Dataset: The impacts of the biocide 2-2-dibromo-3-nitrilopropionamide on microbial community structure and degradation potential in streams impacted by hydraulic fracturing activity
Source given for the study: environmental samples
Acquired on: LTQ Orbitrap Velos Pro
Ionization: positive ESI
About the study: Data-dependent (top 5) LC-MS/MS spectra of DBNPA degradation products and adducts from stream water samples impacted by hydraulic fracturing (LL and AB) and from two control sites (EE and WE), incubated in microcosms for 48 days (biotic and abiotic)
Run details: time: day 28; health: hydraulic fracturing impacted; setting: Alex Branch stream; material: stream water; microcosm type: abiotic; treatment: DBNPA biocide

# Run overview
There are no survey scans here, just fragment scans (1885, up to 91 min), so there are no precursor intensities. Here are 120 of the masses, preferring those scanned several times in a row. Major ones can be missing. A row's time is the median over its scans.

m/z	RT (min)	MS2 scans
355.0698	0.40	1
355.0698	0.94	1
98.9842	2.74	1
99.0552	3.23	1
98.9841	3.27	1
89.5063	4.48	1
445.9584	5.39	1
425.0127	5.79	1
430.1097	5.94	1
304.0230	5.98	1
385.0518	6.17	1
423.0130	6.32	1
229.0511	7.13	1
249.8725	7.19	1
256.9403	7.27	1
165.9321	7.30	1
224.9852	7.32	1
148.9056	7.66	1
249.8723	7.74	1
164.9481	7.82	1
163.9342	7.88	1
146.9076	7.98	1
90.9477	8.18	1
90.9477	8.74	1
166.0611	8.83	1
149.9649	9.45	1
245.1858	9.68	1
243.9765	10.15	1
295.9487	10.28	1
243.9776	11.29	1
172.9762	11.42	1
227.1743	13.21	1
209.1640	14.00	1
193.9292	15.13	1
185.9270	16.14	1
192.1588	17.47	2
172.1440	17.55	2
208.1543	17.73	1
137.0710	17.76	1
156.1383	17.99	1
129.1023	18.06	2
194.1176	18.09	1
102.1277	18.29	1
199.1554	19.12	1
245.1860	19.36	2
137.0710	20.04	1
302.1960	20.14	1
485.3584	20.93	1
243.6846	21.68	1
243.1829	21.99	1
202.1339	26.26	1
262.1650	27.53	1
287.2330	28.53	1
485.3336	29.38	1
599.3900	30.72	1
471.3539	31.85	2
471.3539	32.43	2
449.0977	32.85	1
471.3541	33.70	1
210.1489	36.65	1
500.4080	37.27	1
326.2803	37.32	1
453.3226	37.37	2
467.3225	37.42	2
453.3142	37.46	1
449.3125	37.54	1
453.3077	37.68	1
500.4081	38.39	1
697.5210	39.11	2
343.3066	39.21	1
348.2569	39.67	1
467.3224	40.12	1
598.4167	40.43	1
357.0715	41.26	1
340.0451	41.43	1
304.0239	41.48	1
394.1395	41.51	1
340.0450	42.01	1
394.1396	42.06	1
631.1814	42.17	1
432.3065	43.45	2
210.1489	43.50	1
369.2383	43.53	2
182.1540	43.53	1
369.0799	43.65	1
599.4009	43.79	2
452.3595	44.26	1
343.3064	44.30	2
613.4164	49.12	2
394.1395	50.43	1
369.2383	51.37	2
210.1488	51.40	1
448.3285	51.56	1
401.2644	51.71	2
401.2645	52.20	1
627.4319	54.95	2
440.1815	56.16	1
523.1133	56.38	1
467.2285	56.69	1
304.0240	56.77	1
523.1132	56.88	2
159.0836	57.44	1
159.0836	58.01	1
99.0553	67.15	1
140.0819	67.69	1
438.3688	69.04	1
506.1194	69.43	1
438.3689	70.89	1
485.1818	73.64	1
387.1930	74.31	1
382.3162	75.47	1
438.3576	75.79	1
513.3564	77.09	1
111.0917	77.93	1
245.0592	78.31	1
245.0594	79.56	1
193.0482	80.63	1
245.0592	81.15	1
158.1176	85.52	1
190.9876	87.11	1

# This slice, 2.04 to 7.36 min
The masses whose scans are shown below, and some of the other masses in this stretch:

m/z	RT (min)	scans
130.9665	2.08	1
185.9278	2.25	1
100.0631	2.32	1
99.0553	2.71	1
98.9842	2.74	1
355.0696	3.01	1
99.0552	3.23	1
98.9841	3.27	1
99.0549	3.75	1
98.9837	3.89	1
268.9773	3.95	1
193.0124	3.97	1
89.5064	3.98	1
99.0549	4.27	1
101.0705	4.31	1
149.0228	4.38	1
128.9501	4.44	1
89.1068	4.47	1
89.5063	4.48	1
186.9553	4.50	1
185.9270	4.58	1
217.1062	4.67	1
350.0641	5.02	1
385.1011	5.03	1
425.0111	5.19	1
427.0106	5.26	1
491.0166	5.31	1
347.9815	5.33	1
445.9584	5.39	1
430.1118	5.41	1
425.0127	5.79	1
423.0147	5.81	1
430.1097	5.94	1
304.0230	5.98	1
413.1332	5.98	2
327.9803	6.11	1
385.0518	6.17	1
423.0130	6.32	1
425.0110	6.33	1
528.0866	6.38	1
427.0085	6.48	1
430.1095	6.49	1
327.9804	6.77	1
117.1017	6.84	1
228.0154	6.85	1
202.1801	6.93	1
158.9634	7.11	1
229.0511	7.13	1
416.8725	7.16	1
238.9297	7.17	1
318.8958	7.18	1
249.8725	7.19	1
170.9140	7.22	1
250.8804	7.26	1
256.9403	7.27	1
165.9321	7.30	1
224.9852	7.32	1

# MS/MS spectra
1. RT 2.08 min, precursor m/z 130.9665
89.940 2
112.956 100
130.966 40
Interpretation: Best ion formula, uncertain: C2H5Cl2O2+. Estimated probability 0.54.
Peak formulas, by exact mass:
112.956 C2H3Cl2O+ loss of H2O
130.966 precursor
Structure candidates for C2H4Cl2O2 [M+H]+, most likely first:
2,2-Dichloro-1,1-ethanediol, OC(O)C(Cl)Cl (0.14)
dichloro(methoxy)methanol, COC(O)(Cl)Cl (0.09)
something else (0.77)

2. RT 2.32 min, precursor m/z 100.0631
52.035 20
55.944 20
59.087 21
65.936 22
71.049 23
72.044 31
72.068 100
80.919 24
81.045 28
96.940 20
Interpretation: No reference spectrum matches. Formula: undetermined. Precursor loses CO to 72.068.

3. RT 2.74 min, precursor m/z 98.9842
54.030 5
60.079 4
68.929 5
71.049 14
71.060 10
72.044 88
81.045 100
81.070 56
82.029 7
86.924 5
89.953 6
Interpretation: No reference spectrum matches. Formula: undetermined.

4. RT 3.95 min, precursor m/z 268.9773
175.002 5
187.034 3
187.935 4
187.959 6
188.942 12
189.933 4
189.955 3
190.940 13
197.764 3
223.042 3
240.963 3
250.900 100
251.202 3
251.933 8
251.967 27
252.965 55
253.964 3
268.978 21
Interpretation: Reads as inorganic or metal-containing ion. Estimated probability 0.80.

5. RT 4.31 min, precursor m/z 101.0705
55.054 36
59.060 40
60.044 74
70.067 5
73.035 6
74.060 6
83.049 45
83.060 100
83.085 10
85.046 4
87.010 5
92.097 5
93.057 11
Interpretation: Best ion formula, uncertain: C4H9N2O+. Estimated probability 0.62.
Peak formulas, by exact mass:
59.060 C2H7N2+ loss of C2H2O
60.044 C2H6NO+ loss of C2H3N
74.060 C3H8NO+ loss of HCN
83.060 C4H7N2+ loss of H2O

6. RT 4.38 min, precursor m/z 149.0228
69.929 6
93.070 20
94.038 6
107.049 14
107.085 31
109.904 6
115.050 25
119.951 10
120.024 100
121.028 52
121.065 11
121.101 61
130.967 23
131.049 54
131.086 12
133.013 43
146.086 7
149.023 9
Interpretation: Best ion formula, uncertain: C8H5O3+. The call may need more than this one scan. Some main peaks are unassigned, so the spectrum may be mixed.

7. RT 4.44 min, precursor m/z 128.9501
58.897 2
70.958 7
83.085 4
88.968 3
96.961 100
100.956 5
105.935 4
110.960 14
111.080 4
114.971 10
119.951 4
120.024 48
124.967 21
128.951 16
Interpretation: Reads as inorganic or metal-containing ion. Estimated probability 0.80.

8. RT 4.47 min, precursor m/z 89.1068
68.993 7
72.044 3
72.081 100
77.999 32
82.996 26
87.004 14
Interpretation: Ion C4H13N2+, likely [M+H]+ of C4H12N2; structure open. Estimated probability 0.79.
Peak formulas, by exact mass:
72.081 C4H10N+ loss of NH3
Structure candidates for C4H12N2 [M+H]+, most likely first:
Putrescine, NCCCCN (0.20)
something else (0.80)

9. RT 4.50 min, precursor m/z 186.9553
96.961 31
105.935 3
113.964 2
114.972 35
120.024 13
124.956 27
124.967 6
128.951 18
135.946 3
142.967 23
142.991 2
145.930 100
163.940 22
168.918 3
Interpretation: Reads as inorganic or metal-containing ion. Estimated probability 0.80.

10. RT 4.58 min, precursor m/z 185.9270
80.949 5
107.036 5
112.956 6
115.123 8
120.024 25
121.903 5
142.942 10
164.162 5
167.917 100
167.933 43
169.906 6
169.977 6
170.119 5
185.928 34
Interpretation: Best ion formula, uncertain: C4H3Cl3NO+. Estimated probability 0.55.
Peak formulas, by exact mass:
112.956 C2H3Cl2O+ loss of C2ClN
167.917 C4HCl3N+ loss of H2O
185.928 precursor

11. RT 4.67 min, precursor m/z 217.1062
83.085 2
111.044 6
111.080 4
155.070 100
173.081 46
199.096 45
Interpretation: Best ion formula, uncertain: C10H17O5+. The call may need more than this one scan. Estimated probability 0.73.
Peak formulas, by exact mass:
111.044 C6H7O2+ loss of C4H10O3
111.080 C7H11O+ loss of C3H6O4
155.070 C8H11O3+ loss of C2H6O2
173.081 C8H13O4+ loss of C2H4O
199.096 C10H15O4+ loss of H2O
Structure candidates, most likely first:
bis(2-hydroxyethyl) hexanedioate, O=C(CCCCC(=O)OCCO)OCCO as [M+H-H2O]+ (0.09)
Lactone G (AA-DEG), O=C1CCCCC(=O)OCCOCCO1 as [M+H]+ (0.09)
6-[2-(2-hydroxyethoxy)ethoxy]-6-oxohexanoic acid, O=C(O)CCCCC(=O)OCCOCCO as [M+H-H2O]+ (0.06)
something else (0.76)

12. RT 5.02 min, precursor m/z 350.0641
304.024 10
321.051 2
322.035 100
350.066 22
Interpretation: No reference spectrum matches. Formula candidates: C11H16N3O8S+, score 0.12. Precursor loses C2H4 to 322.035, C2H6O to 304.024.

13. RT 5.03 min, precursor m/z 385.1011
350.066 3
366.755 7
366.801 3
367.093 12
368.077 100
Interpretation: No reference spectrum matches. Formula candidates: C19H17N2O7+, score 0.50. Under C19H17N2O7+: fragment formulas: 368.077 C19H14NO7+, 367.093 C19H15N2O6+. Precursor loses NH3 to 368.077, H2O to 367.093.

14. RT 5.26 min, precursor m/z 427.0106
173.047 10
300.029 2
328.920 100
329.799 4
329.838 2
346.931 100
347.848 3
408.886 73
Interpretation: Reads as inorganic or metal-containing ion. Estimated probability 0.80.

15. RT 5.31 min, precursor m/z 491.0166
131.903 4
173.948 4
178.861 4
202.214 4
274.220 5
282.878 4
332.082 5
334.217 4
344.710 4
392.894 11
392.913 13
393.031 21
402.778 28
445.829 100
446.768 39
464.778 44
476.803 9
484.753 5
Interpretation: Reads as inorganic or metal-containing ion. Estimated probability 0.80.

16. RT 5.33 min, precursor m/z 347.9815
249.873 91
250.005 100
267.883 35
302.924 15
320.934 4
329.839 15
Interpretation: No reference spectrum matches. Formula: undetermined. Precursor loses C2H7N to 302.924, H3PO4 to 250.005.

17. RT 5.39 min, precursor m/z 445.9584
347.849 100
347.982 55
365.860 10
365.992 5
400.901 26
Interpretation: Reads as inorganic or metal-containing ion. Estimated probability 0.80.

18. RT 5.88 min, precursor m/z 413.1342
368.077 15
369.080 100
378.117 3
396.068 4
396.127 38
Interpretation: Reads as metal adduct ion. Estimated probability 0.52.

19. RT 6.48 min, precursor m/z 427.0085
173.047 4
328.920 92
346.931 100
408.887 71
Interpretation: Reads as inorganic or metal-containing ion. Estimated probability 0.80.

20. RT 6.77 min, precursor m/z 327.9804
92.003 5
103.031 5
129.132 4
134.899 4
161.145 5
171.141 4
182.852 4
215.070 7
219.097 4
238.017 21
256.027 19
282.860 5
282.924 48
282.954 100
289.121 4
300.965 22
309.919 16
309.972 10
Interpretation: Reads as inorganic or metal-containing ion. Estimated probability 0.80.

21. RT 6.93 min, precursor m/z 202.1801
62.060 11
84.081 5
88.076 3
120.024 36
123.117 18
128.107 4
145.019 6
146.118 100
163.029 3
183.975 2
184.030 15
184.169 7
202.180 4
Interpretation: Tentatively 4-Hydroxy-1-(2-hydroxyethyl)-2,2,6,6-tetramethylpiperidine, CC1(C)CC(O)CC(C)(C)N1CCO or a related isomer (C11H23NO2, [M+H]+). Estimated probability 0.57.
Peak formulas, by exact mass:
62.060 C2H8NO+ loss of C9H16O
84.081 C5H10N+ loss of C6H14O2
123.117 C9H15+
146.118 C7H16NO2+ loss of C4H8
184.169 C11H22NO+ loss of H2O
202.180 precursor
Structure candidates for C11H23NO2 [M+H]+, most likely first:
4-Hydroxy-1-(2-hydroxyethyl)-2,2,6,6-tetramethylpiperidine, CC1(C)CC(O)CC(C)(C)N1CCO (0.35)
1-(1-hydroxyethyl)-2,2,6,6-tetramethylpiperidin-4-ol, CC(O)N1C(C)(C)CC(O)CC1(C)C (0.06)
1-(2-hydroxyethyl)-2,2,5,5-tetramethylpiperidin-4-ol, CC1(C)CN(CCO)C(C)(C)CC1O (0.05)
something else (0.54)

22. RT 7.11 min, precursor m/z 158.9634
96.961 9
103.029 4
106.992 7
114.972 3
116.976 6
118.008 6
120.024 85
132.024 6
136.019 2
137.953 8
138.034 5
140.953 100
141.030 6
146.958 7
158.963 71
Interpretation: Reads as salt cluster ion. A better scan would help confirm this. Estimated probability 0.78.

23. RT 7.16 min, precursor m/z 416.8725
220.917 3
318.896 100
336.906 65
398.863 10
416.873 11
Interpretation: Reads as inorganic or metal-containing ion. Estimated probability 0.80.

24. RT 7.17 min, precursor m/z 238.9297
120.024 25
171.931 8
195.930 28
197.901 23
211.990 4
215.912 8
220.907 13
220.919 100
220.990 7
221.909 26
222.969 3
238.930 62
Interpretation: Reads as inorganic or metal-containing ion. Estimated probability 0.80.

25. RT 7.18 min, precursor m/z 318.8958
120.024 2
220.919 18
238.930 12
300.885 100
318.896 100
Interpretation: Reads as inorganic or metal-containing ion. Estimated probability 0.80.

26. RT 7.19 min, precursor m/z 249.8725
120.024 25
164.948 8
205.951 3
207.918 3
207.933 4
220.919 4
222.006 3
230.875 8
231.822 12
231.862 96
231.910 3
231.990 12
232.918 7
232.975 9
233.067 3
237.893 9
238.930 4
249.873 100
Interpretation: Reads as inorganic or metal-containing ion. Estimated probability 0.80.

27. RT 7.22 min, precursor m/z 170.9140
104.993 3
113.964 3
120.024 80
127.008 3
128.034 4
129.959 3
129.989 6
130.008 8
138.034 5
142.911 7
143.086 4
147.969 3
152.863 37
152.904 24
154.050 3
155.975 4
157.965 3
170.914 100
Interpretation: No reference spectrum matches. Formula: undetermined. Precursor loses H2O to 152.904.

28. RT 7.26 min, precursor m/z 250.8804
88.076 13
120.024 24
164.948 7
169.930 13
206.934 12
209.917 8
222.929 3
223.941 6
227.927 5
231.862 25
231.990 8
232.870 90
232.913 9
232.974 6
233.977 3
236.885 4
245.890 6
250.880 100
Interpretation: Reads as inorganic or metal-containing ion. Estimated probability 0.80.

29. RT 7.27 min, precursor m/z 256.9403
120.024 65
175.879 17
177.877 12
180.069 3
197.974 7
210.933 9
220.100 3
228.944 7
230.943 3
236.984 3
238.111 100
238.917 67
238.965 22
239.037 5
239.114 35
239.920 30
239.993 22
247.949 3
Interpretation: Reads as inorganic or metal-containing ion. A better scan would help confirm this. Estimated probability 0.78.

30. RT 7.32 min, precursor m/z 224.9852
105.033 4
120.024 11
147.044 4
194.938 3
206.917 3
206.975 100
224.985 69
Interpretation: Reads as inorganic or metal-containing ion. Estimated probability 0.80.

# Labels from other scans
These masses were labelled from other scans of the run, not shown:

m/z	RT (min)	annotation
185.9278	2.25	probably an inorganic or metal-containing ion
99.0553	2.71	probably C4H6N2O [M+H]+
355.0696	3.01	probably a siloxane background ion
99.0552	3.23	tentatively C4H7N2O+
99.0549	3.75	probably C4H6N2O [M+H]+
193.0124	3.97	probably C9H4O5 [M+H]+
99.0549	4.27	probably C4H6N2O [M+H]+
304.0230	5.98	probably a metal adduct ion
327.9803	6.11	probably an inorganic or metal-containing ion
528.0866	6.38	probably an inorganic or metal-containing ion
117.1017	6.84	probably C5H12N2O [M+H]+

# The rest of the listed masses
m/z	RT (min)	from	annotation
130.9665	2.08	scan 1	tentatively C2H5Cl2O2+
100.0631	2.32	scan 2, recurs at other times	unassigned (perhaps background, or a peak's tail)
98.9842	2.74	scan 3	unassigned
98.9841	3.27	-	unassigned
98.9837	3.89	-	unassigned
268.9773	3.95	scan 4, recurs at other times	probably an inorganic or metal-containing ion (perhaps background, or a peak's tail)
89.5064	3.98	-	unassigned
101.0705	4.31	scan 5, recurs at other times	tentatively C4H9N2O+ (perhaps background, or a peak's tail)
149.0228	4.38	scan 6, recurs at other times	tentatively C8H5O3+ (the spectrum may be mixed) (perhaps background, or a peak's tail)
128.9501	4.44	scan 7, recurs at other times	probably an inorganic or metal-containing ion (perhaps background, or a peak's tail)
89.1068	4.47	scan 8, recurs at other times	probably C4H12N2 [M+H]+ (perhaps background, or a peak's tail)
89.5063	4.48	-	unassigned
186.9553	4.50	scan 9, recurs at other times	probably an inorganic or metal-containing ion (perhaps background, or a peak's tail)
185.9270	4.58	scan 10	tentatively C4H3Cl3NO+
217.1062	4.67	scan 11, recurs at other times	tentatively C10H17O5+ (perhaps background, or a peak's tail)
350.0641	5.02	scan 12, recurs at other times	unassigned (perhaps background, or a peak's tail)
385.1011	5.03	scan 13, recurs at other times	unassigned (perhaps background, or a peak's tail)
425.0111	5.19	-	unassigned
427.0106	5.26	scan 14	probably an inorganic or metal-containing ion
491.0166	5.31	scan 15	probably an inorganic or metal-containing ion
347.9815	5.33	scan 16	unassigned
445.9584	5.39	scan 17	probably an inorganic or metal-containing ion
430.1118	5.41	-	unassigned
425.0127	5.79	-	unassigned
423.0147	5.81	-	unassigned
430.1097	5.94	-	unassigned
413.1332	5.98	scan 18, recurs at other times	probably a metal adduct ion (perhaps background, or a peak's tail)
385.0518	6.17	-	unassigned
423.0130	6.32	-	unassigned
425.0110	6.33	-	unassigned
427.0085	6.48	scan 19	probably an inorganic or metal-containing ion
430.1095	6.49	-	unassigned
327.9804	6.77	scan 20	probably an inorganic or metal-containing ion
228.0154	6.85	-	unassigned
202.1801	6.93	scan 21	tentatively 4-Hydroxy-1-(2-hydroxyethyl)-2,2,6,6-tetramethylpiperidine or an isomer, C11H23NO2 [M+H]+, usually a lab contaminant
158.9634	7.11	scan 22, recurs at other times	probably a salt cluster ion (perhaps background, or a peak's tail)
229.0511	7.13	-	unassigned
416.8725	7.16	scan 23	probably an inorganic or metal-containing ion
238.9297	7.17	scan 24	probably an inorganic or metal-containing ion
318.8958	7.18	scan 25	probably an inorganic or metal-containing ion
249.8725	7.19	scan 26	probably an inorganic or metal-containing ion
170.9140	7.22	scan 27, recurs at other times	unassigned (perhaps background, or a peak's tail)
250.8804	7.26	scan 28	probably an inorganic or metal-containing ion
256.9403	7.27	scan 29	probably an inorganic or metal-containing ion
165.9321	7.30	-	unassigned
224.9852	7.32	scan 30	probably an inorganic or metal-containing ion